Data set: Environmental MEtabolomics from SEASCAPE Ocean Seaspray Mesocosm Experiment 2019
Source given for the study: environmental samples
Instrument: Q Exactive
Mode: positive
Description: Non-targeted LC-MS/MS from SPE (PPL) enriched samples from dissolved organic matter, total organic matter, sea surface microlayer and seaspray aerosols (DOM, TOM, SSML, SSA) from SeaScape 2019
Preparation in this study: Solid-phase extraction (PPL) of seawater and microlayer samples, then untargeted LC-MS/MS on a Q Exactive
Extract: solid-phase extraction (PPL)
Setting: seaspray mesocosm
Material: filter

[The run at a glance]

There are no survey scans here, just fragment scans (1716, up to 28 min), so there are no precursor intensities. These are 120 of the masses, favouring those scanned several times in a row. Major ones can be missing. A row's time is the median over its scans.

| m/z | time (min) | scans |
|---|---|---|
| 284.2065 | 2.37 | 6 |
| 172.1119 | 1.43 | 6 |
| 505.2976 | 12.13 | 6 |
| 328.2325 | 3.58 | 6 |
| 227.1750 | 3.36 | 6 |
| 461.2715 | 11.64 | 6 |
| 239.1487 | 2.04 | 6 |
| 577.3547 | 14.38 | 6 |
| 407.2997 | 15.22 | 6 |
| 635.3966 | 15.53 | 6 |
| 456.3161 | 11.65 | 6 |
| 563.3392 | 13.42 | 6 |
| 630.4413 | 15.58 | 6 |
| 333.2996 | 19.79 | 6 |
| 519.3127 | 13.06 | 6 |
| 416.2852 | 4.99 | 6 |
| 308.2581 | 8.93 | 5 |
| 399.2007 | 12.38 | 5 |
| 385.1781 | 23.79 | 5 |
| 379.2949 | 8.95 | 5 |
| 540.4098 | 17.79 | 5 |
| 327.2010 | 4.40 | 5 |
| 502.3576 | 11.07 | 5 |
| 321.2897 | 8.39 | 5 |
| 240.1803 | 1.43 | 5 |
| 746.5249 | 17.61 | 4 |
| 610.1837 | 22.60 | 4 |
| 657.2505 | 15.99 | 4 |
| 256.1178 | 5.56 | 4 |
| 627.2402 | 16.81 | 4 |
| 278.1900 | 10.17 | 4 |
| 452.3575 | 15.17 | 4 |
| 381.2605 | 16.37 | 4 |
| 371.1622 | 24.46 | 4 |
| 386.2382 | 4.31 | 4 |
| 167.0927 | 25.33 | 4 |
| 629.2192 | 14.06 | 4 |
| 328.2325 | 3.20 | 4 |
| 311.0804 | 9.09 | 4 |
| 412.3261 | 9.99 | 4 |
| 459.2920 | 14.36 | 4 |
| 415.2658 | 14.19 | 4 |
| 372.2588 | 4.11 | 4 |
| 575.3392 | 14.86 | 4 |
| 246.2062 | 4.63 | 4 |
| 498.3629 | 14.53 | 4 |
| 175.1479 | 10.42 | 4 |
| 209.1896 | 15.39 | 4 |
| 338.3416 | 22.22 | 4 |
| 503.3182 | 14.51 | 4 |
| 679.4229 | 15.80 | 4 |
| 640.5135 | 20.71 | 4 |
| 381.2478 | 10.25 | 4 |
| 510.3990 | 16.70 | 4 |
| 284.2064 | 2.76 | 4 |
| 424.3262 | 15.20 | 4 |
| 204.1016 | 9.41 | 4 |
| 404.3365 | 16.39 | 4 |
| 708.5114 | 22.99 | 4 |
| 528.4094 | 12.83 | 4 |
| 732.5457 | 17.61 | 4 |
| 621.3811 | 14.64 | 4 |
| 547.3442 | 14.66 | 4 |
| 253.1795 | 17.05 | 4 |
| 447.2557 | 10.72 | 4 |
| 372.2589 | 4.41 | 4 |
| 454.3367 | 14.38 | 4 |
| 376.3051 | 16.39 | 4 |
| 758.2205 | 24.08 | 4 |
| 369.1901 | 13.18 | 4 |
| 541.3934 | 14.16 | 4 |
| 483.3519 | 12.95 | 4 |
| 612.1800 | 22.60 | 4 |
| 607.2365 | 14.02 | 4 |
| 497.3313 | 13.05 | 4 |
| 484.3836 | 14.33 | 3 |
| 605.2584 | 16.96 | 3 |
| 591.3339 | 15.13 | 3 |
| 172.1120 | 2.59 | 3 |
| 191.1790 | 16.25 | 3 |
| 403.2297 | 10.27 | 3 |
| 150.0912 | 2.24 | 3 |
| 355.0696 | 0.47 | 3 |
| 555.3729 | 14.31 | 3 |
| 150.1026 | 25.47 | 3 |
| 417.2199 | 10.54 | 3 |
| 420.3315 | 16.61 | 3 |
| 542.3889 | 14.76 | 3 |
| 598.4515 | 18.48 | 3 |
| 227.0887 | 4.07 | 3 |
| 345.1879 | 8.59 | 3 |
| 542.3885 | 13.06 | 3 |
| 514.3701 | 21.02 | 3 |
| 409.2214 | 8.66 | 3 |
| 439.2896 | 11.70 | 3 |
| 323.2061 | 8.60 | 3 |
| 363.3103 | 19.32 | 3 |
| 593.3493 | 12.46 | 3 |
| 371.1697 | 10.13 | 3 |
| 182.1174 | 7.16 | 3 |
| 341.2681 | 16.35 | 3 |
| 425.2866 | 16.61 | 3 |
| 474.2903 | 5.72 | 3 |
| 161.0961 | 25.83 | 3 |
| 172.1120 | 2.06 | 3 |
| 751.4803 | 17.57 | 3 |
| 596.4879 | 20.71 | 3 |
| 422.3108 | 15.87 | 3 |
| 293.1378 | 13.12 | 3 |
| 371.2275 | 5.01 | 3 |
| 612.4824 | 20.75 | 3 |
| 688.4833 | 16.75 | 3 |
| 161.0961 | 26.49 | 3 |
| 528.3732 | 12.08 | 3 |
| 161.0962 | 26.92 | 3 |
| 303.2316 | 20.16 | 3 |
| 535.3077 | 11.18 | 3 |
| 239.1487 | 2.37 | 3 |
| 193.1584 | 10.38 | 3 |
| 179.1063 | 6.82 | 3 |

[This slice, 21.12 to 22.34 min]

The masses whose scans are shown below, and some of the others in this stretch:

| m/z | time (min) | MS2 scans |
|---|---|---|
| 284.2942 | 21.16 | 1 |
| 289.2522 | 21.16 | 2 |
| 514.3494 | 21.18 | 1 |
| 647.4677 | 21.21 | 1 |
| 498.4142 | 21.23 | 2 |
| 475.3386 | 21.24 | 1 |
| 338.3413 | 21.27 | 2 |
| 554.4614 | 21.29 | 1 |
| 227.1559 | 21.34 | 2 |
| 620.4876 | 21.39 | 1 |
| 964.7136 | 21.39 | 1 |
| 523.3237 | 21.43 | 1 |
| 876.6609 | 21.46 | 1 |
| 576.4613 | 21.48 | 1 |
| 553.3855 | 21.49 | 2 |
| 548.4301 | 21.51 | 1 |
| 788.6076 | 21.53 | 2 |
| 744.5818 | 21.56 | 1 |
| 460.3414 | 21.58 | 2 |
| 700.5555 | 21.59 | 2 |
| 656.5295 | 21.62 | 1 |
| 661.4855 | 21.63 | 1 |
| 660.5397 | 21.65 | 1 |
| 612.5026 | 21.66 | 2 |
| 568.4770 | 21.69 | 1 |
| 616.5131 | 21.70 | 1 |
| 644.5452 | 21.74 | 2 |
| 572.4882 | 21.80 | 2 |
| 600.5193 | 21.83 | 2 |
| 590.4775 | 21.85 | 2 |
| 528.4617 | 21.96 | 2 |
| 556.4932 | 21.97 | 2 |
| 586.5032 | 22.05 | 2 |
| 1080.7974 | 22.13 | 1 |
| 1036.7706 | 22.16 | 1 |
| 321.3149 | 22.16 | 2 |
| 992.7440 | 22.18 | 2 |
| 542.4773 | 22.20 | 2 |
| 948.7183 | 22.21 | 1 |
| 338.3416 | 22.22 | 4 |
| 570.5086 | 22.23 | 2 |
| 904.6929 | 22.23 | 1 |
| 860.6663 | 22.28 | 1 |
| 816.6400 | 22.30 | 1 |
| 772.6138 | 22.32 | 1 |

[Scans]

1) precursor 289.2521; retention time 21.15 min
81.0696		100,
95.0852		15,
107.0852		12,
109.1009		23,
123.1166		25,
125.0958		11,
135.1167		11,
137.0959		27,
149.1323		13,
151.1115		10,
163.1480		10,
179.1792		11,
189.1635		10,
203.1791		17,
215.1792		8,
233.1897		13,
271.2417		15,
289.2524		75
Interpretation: The ion is C20H33O+. Confidence 1.00.
Peak formulas, by exact mass: 81.0696 = C6H9+; 95.0852 = C7H11+; 107.0852 = C8H11+; 109.1009 = C8H13+; 123.1166 = C9H15+; 125.0958 = C8H13O+; 135.1167 = C10H15+; 137.0959 = C9H13O+; 149.1323 = C11H17+; 151.1115 = C10H15O+; 163.1480 = C12H19+; 179.1792 = C13H23+; 189.1635 = C14H21+; 203.1791 = C15H23+ (loss of C5H10O); 215.1792 = C16H23+ (loss of C4H10O); 233.1897 = C16H25O+ (loss of C4H8); 271.2417 = C20H31+ (loss of H2O); 289.2524 = precursor

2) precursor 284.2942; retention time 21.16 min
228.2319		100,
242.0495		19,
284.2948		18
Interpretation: Ion C18H38NO+, likely [M+H]+ of C18H37NO; structure open. Confidence 0.85.
Peak formulas, by exact mass: 228.2319 = C14H30NO+ (loss of C4H8); 284.2948 = precursor

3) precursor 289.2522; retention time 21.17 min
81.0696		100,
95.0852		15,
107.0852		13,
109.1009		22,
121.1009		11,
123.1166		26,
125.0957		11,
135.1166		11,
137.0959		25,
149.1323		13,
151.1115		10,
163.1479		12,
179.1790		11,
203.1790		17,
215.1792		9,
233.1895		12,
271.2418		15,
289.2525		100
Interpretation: The ion is C20H33O+. Confidence 1.00.
Peak formulas, by exact mass: 81.0696 = C6H9+; 95.0852 = C7H11+; 107.0852 = C8H11+; 109.1009 = C8H13+; 121.1009 = C9H13+; 123.1166 = C9H15+; 125.0957 = C8H13O+; 135.1166 = C10H15+; 137.0959 = C9H13O+; 149.1323 = C11H17+; 151.1115 = C10H15O+; 163.1479 = C12H19+; 179.1790 = C13H23+; 203.1790 = C15H23+ (loss of C5H10O); 215.1792 = C16H23+ (loss of C4H10O); 233.1895 = C16H25O+ (loss of C4H8); 271.2418 = C20H31+ (loss of H2O); 289.2525 = precursor

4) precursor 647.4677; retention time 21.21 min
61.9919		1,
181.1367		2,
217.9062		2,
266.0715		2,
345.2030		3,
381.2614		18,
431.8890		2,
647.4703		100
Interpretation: Best ion formula, uncertain: C33H68NaO10+. Another ion of the same compound would help confirm this.

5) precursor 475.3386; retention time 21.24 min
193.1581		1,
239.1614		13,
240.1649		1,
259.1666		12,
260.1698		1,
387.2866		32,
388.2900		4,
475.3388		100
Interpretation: Ion C27H48NaO5+, likely [M+Na]+ of C27H48O5; structure open. Confidence 0.83.
Peak formulas, by exact mass: 193.1581 = C13H21O+; 239.1614 = C12H24NaO3+; 259.1666 = C15H24NaO2+; 387.2866 = C23H40NaO3+ (loss of C4H8O2); 475.3388 = precursor

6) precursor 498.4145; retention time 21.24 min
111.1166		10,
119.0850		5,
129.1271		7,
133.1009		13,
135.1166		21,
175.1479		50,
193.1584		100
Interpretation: Best ion formula, uncertain: C29H56NO5+. Confidence 0.51.
Peak formulas, by exact mass: 111.1166 = C8H15+; 119.0850 = C9H11+; 129.1271 = C8H17O+; 133.1009 = C10H13+; 135.1166 = C10H15+; 175.1479 = C13H19+; 193.1584 = C13H21O+

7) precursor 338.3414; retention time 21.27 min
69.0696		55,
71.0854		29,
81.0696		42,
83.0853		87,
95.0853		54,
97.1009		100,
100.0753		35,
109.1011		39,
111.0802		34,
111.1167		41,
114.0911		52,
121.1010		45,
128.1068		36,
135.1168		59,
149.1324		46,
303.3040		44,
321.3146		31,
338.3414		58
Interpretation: Lipid FA 22:1 amide (C22H43NO, [M+H]+), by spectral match. (fatty acid amide).
Peak formulas, by exact mass: 69.0696 = C5H9+; 71.0854 = C5H11+; 81.0696 = C6H9+; 83.0853 = C6H11+; 95.0853 = C7H11+; 97.1009 = C7H13+; 100.0753 = C5H10NO+; 109.1011 = C8H13+; 111.0802 = C7H11O+; 111.1167 = C8H15+; 114.0911 = C6H12NO+; 121.1010 = C9H13+; 128.1068 = C7H14NO+; 135.1168 = C10H15+; 149.1324 = C11H17+; 303.3040 = C22H39+ (loss of H2O + NH3); 321.3146 = C22H41O+ (loss of NH3); 338.3414 = precursor

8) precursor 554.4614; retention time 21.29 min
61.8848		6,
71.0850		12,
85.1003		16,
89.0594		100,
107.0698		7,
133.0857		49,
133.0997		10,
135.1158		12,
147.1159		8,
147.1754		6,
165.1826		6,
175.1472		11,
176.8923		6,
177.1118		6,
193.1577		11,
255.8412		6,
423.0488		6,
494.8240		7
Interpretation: Best ion formula, uncertain: C29H64NO8+. Confidence 0.58.
Peak formulas, by exact mass: 71.0850 = C5H11+; 85.1003 = C6H13+; 107.0698 = C4H11O3+; 135.1158 = C10H15+; 147.1159 = C11H15+; 175.1472 = C13H19+; 193.1577 = C13H21O+

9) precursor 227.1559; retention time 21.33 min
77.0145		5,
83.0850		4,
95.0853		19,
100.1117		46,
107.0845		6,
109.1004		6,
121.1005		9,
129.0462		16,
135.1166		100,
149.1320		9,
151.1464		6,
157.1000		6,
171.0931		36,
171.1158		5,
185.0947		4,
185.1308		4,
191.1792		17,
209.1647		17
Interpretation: Best ion formula, uncertain: C14H24Cl+. Confidence 0.66.
Peak formulas, by exact mass: 77.0145 = C3H6Cl+; 95.0853 = C7H11+; 107.0845 = C8H11+; 109.1004 = C8H13+; 121.1005 = C9H13+; 129.0462 = C7H10Cl+ (loss of C7H14); 135.1166 = C10H15+ (loss of C4H9Cl); 149.1320 = C11H17+ (loss of C3H7Cl); 171.0931 = C10H16Cl+ (loss of C4H8); 191.1792 = C14H23+ (loss of HCl)

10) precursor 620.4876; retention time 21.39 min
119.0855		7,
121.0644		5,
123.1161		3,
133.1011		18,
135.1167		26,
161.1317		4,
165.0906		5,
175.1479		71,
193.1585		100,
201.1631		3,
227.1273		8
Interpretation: Candidate ion formulas, none certain: C37H66NO6+ 0.83. Assuming C37H66NO6+: peaks explained: 227.1273 C12H19O4+, 193.1585 C13H21O+, 175.1479 C13H19+, 165.0906 C10H13O2+, 135.1167 C10H15+, 133.1011 C10H13+, 121.0644 C8H9O+, 119.0855 C9H11+.

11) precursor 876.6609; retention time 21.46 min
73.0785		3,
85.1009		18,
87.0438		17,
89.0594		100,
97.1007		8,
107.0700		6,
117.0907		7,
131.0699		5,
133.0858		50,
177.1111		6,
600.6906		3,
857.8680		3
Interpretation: [M+NH4]+ of C44H90O15; a weak lead is CCCCCCCCCCCCCCCCOCCOCCOCCOCCOCCOCCOCCOCCOCCOCCOCCOCCOCCOCCO or something close to it. Confidence 0.52. Class: Organooxygen compounds.
Peak formulas, by exact mass: 85.1009 = C6H13+; 87.0438 = C4H7O2+; 89.0594 = C4H9O2+; 97.1007 = C7H13+; 107.0700 = C4H11O3+; 117.0907 = C6H13O2+; 131.0699 = C6H11O3+; 133.0858 = C6H13O3+; 177.1111 = C8H17O4+
Possible structures for C44H90O15 [M+NH4]+ (probability): CCCCCCCCCCCCCCCCOCCOCCOCCOCCOCCOCCOCCOCCOCCOCCOCCOCCOCCOCCO: 43%; something else: 57%

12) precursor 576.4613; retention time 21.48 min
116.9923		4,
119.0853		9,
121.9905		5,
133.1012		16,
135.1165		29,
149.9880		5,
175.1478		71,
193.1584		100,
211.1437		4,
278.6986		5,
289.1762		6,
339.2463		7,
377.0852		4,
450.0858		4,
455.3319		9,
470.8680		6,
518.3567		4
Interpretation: Candidate ion formulas, none certain: C35H62NO5+ 0.68. Assuming C35H62NO5+: fragments: 193.1584 C13H21O+, 175.1478 C13H19+, 135.1165 C10H15+, 133.1012 C10H13+, 119.0853 C9H11+.

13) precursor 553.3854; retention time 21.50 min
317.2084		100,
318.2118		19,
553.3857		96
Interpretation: The ion is C33H54NaO5+. Another ion of the same compound would help confirm this. Confidence 0.95.
Peak formulas, by exact mass: 317.2084 = C18H30NaO3+; 553.3857 = precursor

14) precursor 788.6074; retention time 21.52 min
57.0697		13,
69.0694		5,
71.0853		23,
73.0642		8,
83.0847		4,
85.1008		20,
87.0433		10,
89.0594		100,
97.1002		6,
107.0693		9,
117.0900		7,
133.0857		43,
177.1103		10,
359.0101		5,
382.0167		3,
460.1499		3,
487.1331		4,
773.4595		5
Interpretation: Ion C40H86NO13+, likely [M+NH4]+ of C40H82O13; structure open. Confidence 0.97. Class: Organooxygen compounds.
Peak formulas, by exact mass: 57.0697 = C4H9+; 69.0694 = C5H9+; 71.0853 = C5H11+; 73.0642 = C4H9O+; 83.0847 = C6H11+; 85.1008 = C6H13+; 87.0433 = C4H7O2+; 89.0594 = C4H9O2+; 97.1002 = C7H13+; 107.0693 = C4H11O3+; 117.0900 = C6H13O2+; 133.0857 = C6H13O3+

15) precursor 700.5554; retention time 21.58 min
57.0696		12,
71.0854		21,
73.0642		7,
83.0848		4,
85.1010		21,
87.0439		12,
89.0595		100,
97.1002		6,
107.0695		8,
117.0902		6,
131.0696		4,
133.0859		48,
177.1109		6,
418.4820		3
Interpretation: [M+NH4]+ of C36H74O11; a weak lead is CCCCCCCCCCCCCCCCOCCOCCOCCOCCOCCOCCOCCOCCOCCOCCO or something close to it. Confidence 0.52. Class: Organooxygen compounds.
Peak formulas, by exact mass: 57.0696 = C4H9+; 71.0854 = C5H11+; 73.0642 = C4H9O+; 83.0848 = C6H11+; 85.1010 = C6H13+; 87.0439 = C4H7O2+; 89.0595 = C4H9O2+; 97.1002 = C7H13+; 107.0695 = C4H11O3+; 117.0902 = C6H13O2+; 131.0696 = C6H11O3+; 133.0859 = C6H13O3+; 177.1109 = C8H17O4+
Possible structures for C36H74O11 [M+NH4]+ (probability): CCCCCCCCCCCCCCCCOCCOCCOCCOCCOCCOCCOCCOCCOCCOCCO: 40%; something else: 60%

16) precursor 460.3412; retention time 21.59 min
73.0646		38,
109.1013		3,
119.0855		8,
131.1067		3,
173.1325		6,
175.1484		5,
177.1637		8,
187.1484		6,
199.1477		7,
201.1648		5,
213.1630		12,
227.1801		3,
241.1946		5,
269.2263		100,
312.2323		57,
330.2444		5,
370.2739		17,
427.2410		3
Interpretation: The ion is C28H46NO4+. Confidence 0.98. Class: Prenol lipids.
Peak formulas, by exact mass: 73.0646 = C4H9O+; 119.0855 = C9H11+; 173.1325 = C13H17+; 175.1484 = C13H19+; 177.1637 = C13H21+; 187.1484 = C14H19+; 199.1477 = C15H19+; 213.1630 = C16H21+; 241.1946 = C18H25+; 269.2263 = C20H29+; 312.2323 = C21H30NO+; 370.2739 = C24H36NO2+ (loss of C4H10O2)

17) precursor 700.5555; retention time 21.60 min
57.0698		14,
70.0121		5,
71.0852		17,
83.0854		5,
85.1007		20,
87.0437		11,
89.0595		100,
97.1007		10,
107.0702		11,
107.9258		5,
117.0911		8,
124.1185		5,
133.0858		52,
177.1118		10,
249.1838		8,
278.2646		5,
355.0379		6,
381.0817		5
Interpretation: Ion C36H78NO11+, likely [M+NH4]+ of C36H74O11; structure open. Confidence 0.95. Class: Organooxygen compounds.
Peak formulas, by exact mass: 57.0698 = C4H9+; 71.0852 = C5H11+; 83.0854 = C6H11+; 85.1007 = C6H13+; 87.0437 = C4H7O2+; 89.0595 = C4H9O2+; 97.1007 = C7H13+; 107.0702 = C4H11O3+; 117.0911 = C6H13O2+; 133.0858 = C6H13O3+; 177.1118 = C8H17O4+; 249.1838 = C16H25O2+
Possible structures for C36H74O11 [M+NH4]+ (probability): CCCCCCCCCCCCCCCCOCCOCCOCCOCCOCCOCCOCCOCCOCCOCCO: 51%; something else: 49%

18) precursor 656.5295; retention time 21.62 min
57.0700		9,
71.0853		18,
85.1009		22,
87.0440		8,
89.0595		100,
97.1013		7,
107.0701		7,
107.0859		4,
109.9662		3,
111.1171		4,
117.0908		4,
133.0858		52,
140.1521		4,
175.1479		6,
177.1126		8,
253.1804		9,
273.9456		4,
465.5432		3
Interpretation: [M+NH4]+ of C34H70O10; a weak lead is CCCCCCCCCCCCCCCCOCCOCCOCCOCCOCCOCCOCCOCCOCCO or something close to it. Confidence 0.69. Class: Organooxygen compounds.
Peak formulas, by exact mass: 57.0700 = C4H9+; 71.0853 = C5H11+; 85.1009 = C6H13+; 87.0440 = C4H7O2+; 97.1013 = C7H13+; 107.0701 = C4H11O3+; 175.1479 = C13H19+

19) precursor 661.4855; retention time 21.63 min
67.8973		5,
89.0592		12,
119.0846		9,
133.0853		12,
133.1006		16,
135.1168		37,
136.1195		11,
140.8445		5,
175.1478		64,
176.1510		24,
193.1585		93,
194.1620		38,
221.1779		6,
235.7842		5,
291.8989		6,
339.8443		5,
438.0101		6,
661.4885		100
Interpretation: Comes out with scan 18, and together they fit one molecule, C34H70O10, as [M+NH4]+ there and [M+Na]+ here. [M+Na]+ of C34H70O10; a weak lead is CCCCCCCCCCCCCCCCOCCOCCOCCOCCOCCOCCOCCOCCOCCO or something close to it. Confidence 0.58. Class: Organooxygen compounds. Another ion of the same compound would help confirm this.
Peak formulas, by exact mass: 119.0846 = C9H11+; 133.1006 = C10H13+; 135.1168 = C10H15+; 175.1478 = C13H19+; 193.1585 = C13H21O+; 661.4885 = precursor

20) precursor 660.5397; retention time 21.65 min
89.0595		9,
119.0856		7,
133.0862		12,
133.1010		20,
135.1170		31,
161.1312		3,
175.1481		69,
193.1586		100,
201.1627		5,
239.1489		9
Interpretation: Candidate ion formulas, none certain: C37H74NO8+ 0.75. Assuming C37H74NO8+: assigned product ions: 239.1489 C10H23O6+, 201.1627 C15H21+, 193.1586 C13H21O+, 175.1481 C13H19+, 135.1170 C10H15+, 133.1010 C10H13+, 119.0856 C9H11+.

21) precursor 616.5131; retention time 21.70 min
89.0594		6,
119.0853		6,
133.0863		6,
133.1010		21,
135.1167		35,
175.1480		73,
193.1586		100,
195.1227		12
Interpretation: Candidate ion formulas, none certain: C35H70NO7+ 0.86. Assuming C35H70NO7+: assigned ions: 195.1227 C8H19O5+, 193.1586 C13H21O+, 175.1480 C13H19+, 135.1167 C10H15+, 133.1010 C10H13+, 119.0853 C9H11+.

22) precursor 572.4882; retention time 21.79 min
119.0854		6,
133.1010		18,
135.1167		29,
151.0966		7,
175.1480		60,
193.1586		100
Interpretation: Best ion formula, uncertain: C33H66NO6+. Another ion of the same compound would help confirm this. Confidence 0.83.
Peak formulas, by exact mass: 119.0854 = C9H11+; 133.1010 = C10H13+; 135.1167 = C10H15+; 151.0966 = C6H15O4+; 175.1480 = C13H19+; 193.1586 = C13H21O+

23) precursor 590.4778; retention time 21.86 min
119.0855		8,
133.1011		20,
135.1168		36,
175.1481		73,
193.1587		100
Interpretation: Candidate ion formulas, none certain: C36H64NO5+ 0.77. The first would be C36H60O5 as [M+NH4]+. Assuming C36H64NO5+: fragment formulas: 193.1587 C13H21O+, 175.1481 C13H19+, 135.1168 C10H15+, 133.1011 C10H13+, 119.0855 C9H11+.

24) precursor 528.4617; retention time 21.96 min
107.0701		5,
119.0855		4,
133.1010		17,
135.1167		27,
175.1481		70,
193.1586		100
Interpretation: Best ion formula, uncertain: C31H62NO5+. Confidence 0.57.
Peak formulas, by exact mass: 107.0701 = C4H11O3+; 119.0855 = C9H11+; 133.1010 = C10H13+; 135.1167 = C10H15+; 175.1481 = C13H19+; 193.1586 = C13H21O+

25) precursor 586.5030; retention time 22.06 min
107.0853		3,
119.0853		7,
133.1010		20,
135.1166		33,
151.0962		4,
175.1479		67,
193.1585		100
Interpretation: Best ion formula, uncertain: C34H68NO6+. Confidence 0.51.
Peak formulas, by exact mass: 119.0853 = C9H11+; 133.1010 = C10H13+; 135.1166 = C10H15+; 151.0962 = C6H15O4+; 175.1479 = C13H19+; 193.1585 = C13H21O+

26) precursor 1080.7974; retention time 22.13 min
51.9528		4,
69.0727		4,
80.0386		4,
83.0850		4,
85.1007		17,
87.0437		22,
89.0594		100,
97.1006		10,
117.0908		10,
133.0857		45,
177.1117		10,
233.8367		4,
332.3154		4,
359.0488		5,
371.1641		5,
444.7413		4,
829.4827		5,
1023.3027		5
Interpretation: Ion C54H114NO19+, likely [M+NH4]+ of C54H110O19; structure open. Confidence 0.86. Class: Organooxygen compounds.
Peak formulas, by exact mass: 83.0850 = C6H11+; 85.1007 = C6H13+; 87.0437 = C4H7O2+; 89.0594 = C4H9O2+; 97.1006 = C7H13+; 117.0908 = C6H13O2+; 133.0857 = C6H13O3+; 177.1117 = C8H17O4+; 332.3154 = C19H42NO3+; 371.1641 = C25H23O3+
Possible structures for C54H110O19 [M+NH4]+ (probability): CCCCCCCCCCCCCCCCCCOCCOCCOCCOCCOCCOCCOCCOCCOCCOCCOCCOCCOCCOCCOCCOCCOCCOCCO: 48%; something else: 52%

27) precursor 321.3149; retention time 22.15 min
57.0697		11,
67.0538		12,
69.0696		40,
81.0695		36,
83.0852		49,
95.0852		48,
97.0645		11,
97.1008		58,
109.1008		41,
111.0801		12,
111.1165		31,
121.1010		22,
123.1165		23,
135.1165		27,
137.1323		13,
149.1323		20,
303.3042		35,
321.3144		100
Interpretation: The ion is C22H41O+. Confidence 1.00. Class: Fatty Acyls.
Peak formulas, by exact mass: 57.0697 = C4H9+; 67.0538 = C5H7+; 69.0696 = C5H9+; 81.0695 = C6H9+; 83.0852 = C6H11+; 95.0852 = C7H11+; 97.0645 = C6H9O+; 97.1008 = C7H13+; 109.1008 = C8H13+; 111.0801 = C7H11O+; 111.1165 = C8H15+; 121.1010 = C9H13+; 123.1165 = C9H15+; 135.1165 = C10H15+; 137.1323 = C10H17+; 149.1323 = C11H17+; 303.3042 = C22H39+ (loss of H2O); 321.3144 = precursor

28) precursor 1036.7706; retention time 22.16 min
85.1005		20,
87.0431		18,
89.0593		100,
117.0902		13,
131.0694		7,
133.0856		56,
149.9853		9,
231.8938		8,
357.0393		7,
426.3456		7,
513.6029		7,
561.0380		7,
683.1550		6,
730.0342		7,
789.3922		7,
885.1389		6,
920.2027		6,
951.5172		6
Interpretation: Ion C52H110NO18+, likely [M+NH4]+ of C52H106O18; structure open. This scan alone may not settle the call. Confidence 0.78.
Peak formulas, by exact mass: 85.1005 = C6H13+; 87.0431 = C4H7O2+; 89.0593 = C4H9O2+; 117.0902 = C6H13O2+; 131.0694 = C6H11O3+; 133.0856 = C6H13O3+
Possible structures for C52H106O18 [M+NH4]+ (probability): CCCCCCCCCCCCCCCCCCOCCOCCOCCOCCOCCOCCOCCOCCOCCOCCOCCOCCOCCOCCOCCOCCOCCO: 35%; something else: 65%

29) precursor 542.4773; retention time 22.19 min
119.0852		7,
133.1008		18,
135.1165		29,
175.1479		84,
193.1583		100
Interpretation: Candidate ion formulas, none certain: C32H64NO5+ 0.82. The first would be C32H60O5 as [M+NH4]+. Assuming C32H64NO5+: fragments: 193.1583 C13H21O+, 175.1479 C13H19+, 135.1165 C10H15+, 133.1008 C10H13+, 119.0852 C9H11+.

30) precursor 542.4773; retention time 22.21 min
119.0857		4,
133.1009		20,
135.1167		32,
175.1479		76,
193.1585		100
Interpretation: Formula C32H60O5 ([M+NH4]+), rings plus double bonds: 3. No structure assigned.
Peak formulas, by exact mass: 119.0857 = C9H11+; 133.1009 = C10H13+; 135.1167 = C10H15+; 175.1479 = C13H19+; 193.1585 = C13H21O+

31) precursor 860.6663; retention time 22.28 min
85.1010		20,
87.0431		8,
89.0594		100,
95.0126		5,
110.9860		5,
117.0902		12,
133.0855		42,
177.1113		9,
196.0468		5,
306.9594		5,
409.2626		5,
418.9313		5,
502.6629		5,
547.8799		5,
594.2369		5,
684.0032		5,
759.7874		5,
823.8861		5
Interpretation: [M+NH4]+ of C44H90O14; a weak lead is CCCCCCCCCCCCCCCCCCOCCOCCOCCOCCOCCOCCOCCOCCOCCOCCOCCOCCOCCO or something close to it. Confidence 0.57. Class: Organooxygen compounds.
Peak formulas, by exact mass: 85.1010 = C6H13+; 87.0431 = C4H7O2+; 89.0594 = C4H9O2+; 95.0126 = C5H3O2+; 117.0902 = C6H13O2+; 133.0855 = C6H13O3+; 177.1113 = C8H17O4+

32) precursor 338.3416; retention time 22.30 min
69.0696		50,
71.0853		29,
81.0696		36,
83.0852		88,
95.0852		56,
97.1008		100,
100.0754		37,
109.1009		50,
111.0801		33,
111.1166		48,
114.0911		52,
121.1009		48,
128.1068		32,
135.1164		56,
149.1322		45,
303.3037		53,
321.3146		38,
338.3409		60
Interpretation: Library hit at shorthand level: FA 22:1 amide | C22H43NO | [M+H]+. Belongs to fatty acid amide.
Peak formulas, by exact mass: 69.0696 = C5H9+; 71.0853 = C5H11+; 81.0696 = C6H9+; 83.0852 = C6H11+; 95.0852 = C7H11+; 97.1008 = C7H13+; 100.0754 = C5H10NO+; 109.1009 = C8H13+; 111.0801 = C7H11O+; 111.1166 = C8H15+; 114.0911 = C6H12NO+; 121.1009 = C9H13+; 128.1068 = C7H14NO+; 135.1164 = C10H15+; 149.1322 = C11H17+; 303.3037 = C22H39+ (loss of H2O + NH3); 321.3146 = C22H41O+ (loss of NH3); 338.3409 = precursor

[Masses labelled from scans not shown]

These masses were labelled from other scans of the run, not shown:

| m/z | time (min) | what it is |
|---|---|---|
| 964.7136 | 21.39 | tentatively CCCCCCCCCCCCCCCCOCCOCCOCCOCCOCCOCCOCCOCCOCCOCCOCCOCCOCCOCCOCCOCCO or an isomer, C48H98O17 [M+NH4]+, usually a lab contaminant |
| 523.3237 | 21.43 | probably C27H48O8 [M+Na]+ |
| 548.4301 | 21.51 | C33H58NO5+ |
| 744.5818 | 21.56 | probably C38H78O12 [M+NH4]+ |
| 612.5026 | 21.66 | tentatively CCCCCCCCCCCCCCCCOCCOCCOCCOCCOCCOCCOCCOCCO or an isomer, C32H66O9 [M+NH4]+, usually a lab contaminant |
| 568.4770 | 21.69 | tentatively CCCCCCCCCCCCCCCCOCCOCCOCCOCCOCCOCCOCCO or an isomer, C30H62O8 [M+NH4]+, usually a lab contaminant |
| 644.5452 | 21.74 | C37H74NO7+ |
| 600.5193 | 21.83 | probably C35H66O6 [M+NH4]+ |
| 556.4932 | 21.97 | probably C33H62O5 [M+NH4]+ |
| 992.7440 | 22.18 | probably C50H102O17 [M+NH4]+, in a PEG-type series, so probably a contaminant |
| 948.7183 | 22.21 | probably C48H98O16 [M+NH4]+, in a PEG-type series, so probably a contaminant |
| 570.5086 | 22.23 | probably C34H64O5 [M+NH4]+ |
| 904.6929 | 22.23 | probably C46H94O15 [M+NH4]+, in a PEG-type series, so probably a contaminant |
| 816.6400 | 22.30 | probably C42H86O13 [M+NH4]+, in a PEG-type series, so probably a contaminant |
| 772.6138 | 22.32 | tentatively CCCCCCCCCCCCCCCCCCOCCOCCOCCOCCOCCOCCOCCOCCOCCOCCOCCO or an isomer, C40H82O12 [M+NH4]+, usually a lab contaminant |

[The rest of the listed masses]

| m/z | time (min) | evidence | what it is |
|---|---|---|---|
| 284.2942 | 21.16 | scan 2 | probably C18H37NO [M+H]+ |
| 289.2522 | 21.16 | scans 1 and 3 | C20H33O+ |
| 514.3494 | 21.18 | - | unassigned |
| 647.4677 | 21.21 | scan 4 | tentatively C33H68NaO10+ |
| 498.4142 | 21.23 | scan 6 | tentatively C29H56NO5+ |
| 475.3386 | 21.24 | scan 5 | probably C27H48O5 [M+Na]+ |
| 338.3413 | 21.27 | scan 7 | putatively FA 22:1 amide, C22H43NO [M+H]+, usually a lab contaminant |
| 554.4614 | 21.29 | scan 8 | tentatively C29H64NO8+ |
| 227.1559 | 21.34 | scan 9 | tentatively C14H24Cl+ |
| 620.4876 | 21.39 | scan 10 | unassigned |
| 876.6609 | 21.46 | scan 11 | tentatively CCCCCCCCCCCCCCCCOCCOCCOCCOCCOCCOCCOCCOCCOCCOCCOCCOCCOCCOCCO or an isomer, C44H90O15 [M+NH4]+, usually a lab contaminant |
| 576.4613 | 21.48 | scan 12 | unassigned |
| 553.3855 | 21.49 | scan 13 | probably C33H54NaO5+ |
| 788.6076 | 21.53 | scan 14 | probably C40H82O13 [M+NH4]+ |
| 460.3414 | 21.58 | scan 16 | C28H46NO4+ |
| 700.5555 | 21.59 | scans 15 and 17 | tentatively CCCCCCCCCCCCCCCCOCCOCCOCCOCCOCCOCCOCCOCCOCCOCCO or an isomer, C36H74O11 [M+NH4]+, usually a lab contaminant |
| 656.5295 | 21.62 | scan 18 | tentatively CCCCCCCCCCCCCCCCOCCOCCOCCOCCOCCOCCOCCOCCOCCO or an isomer, C34H70O10 [M+NH4]+, usually a lab contaminant |
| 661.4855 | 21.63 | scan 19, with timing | probably [M+Na]+ of the molecule that gives 656.5295 (tentatively CCCCCCCCCCCCCCCCOCCOCCOCCOCCOCCOCCOCCOCCOCCO or an isomer), usually a lab contaminant |
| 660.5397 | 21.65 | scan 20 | unassigned |
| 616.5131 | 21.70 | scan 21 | unassigned |
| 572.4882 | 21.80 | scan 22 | tentatively C33H66NO6+ |
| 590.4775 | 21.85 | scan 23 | unassigned |
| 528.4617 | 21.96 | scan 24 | tentatively C31H62NO5+ |
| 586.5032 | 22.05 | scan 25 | tentatively C34H68NO6+ |
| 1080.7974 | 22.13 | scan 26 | probably C54H110O19 [M+NH4]+, in a PEG-type series, so probably a contaminant |
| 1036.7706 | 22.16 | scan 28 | probably C52H106O18 [M+NH4]+, in a PEG-type series, so probably a contaminant |
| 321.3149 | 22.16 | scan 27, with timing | probably [M+H-NH3]+ of the molecule that gives 338.3416 (putatively FA 22:1 amide), usually a lab contaminant |
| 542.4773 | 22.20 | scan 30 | probably C32H60O5 [M+NH4]+ |
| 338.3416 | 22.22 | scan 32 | putatively FA 22:1 amide, C22H43NO [M+H]+, usually a lab contaminant |
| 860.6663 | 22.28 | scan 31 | tentatively CCCCCCCCCCCCCCCCCCOCCOCCOCCOCCOCCOCCOCCOCCOCCOCCOCCOCCOCCO or an isomer, C44H90O14 [M+NH4]+, usually a lab contaminant |

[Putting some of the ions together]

- At 21.62 min, 2 masses probably come from one molecule, tentatively CCCCCCCCCCCCCCCCOCCOCCOCCOCCOCCOCCOCCOCCOCCO or an isomer (C34H70O10), usually a lab contaminant: 656.5295 [M+NH4]+ and 661.4855 [M+Na]+.
- At 22.22 min, 2 masses probably come from one molecule, putatively FA 22:1 amide (C22H43NO), usually a lab contaminant: 338.3416 [M+H]+ and 321.3149 [M+H-NH3]+.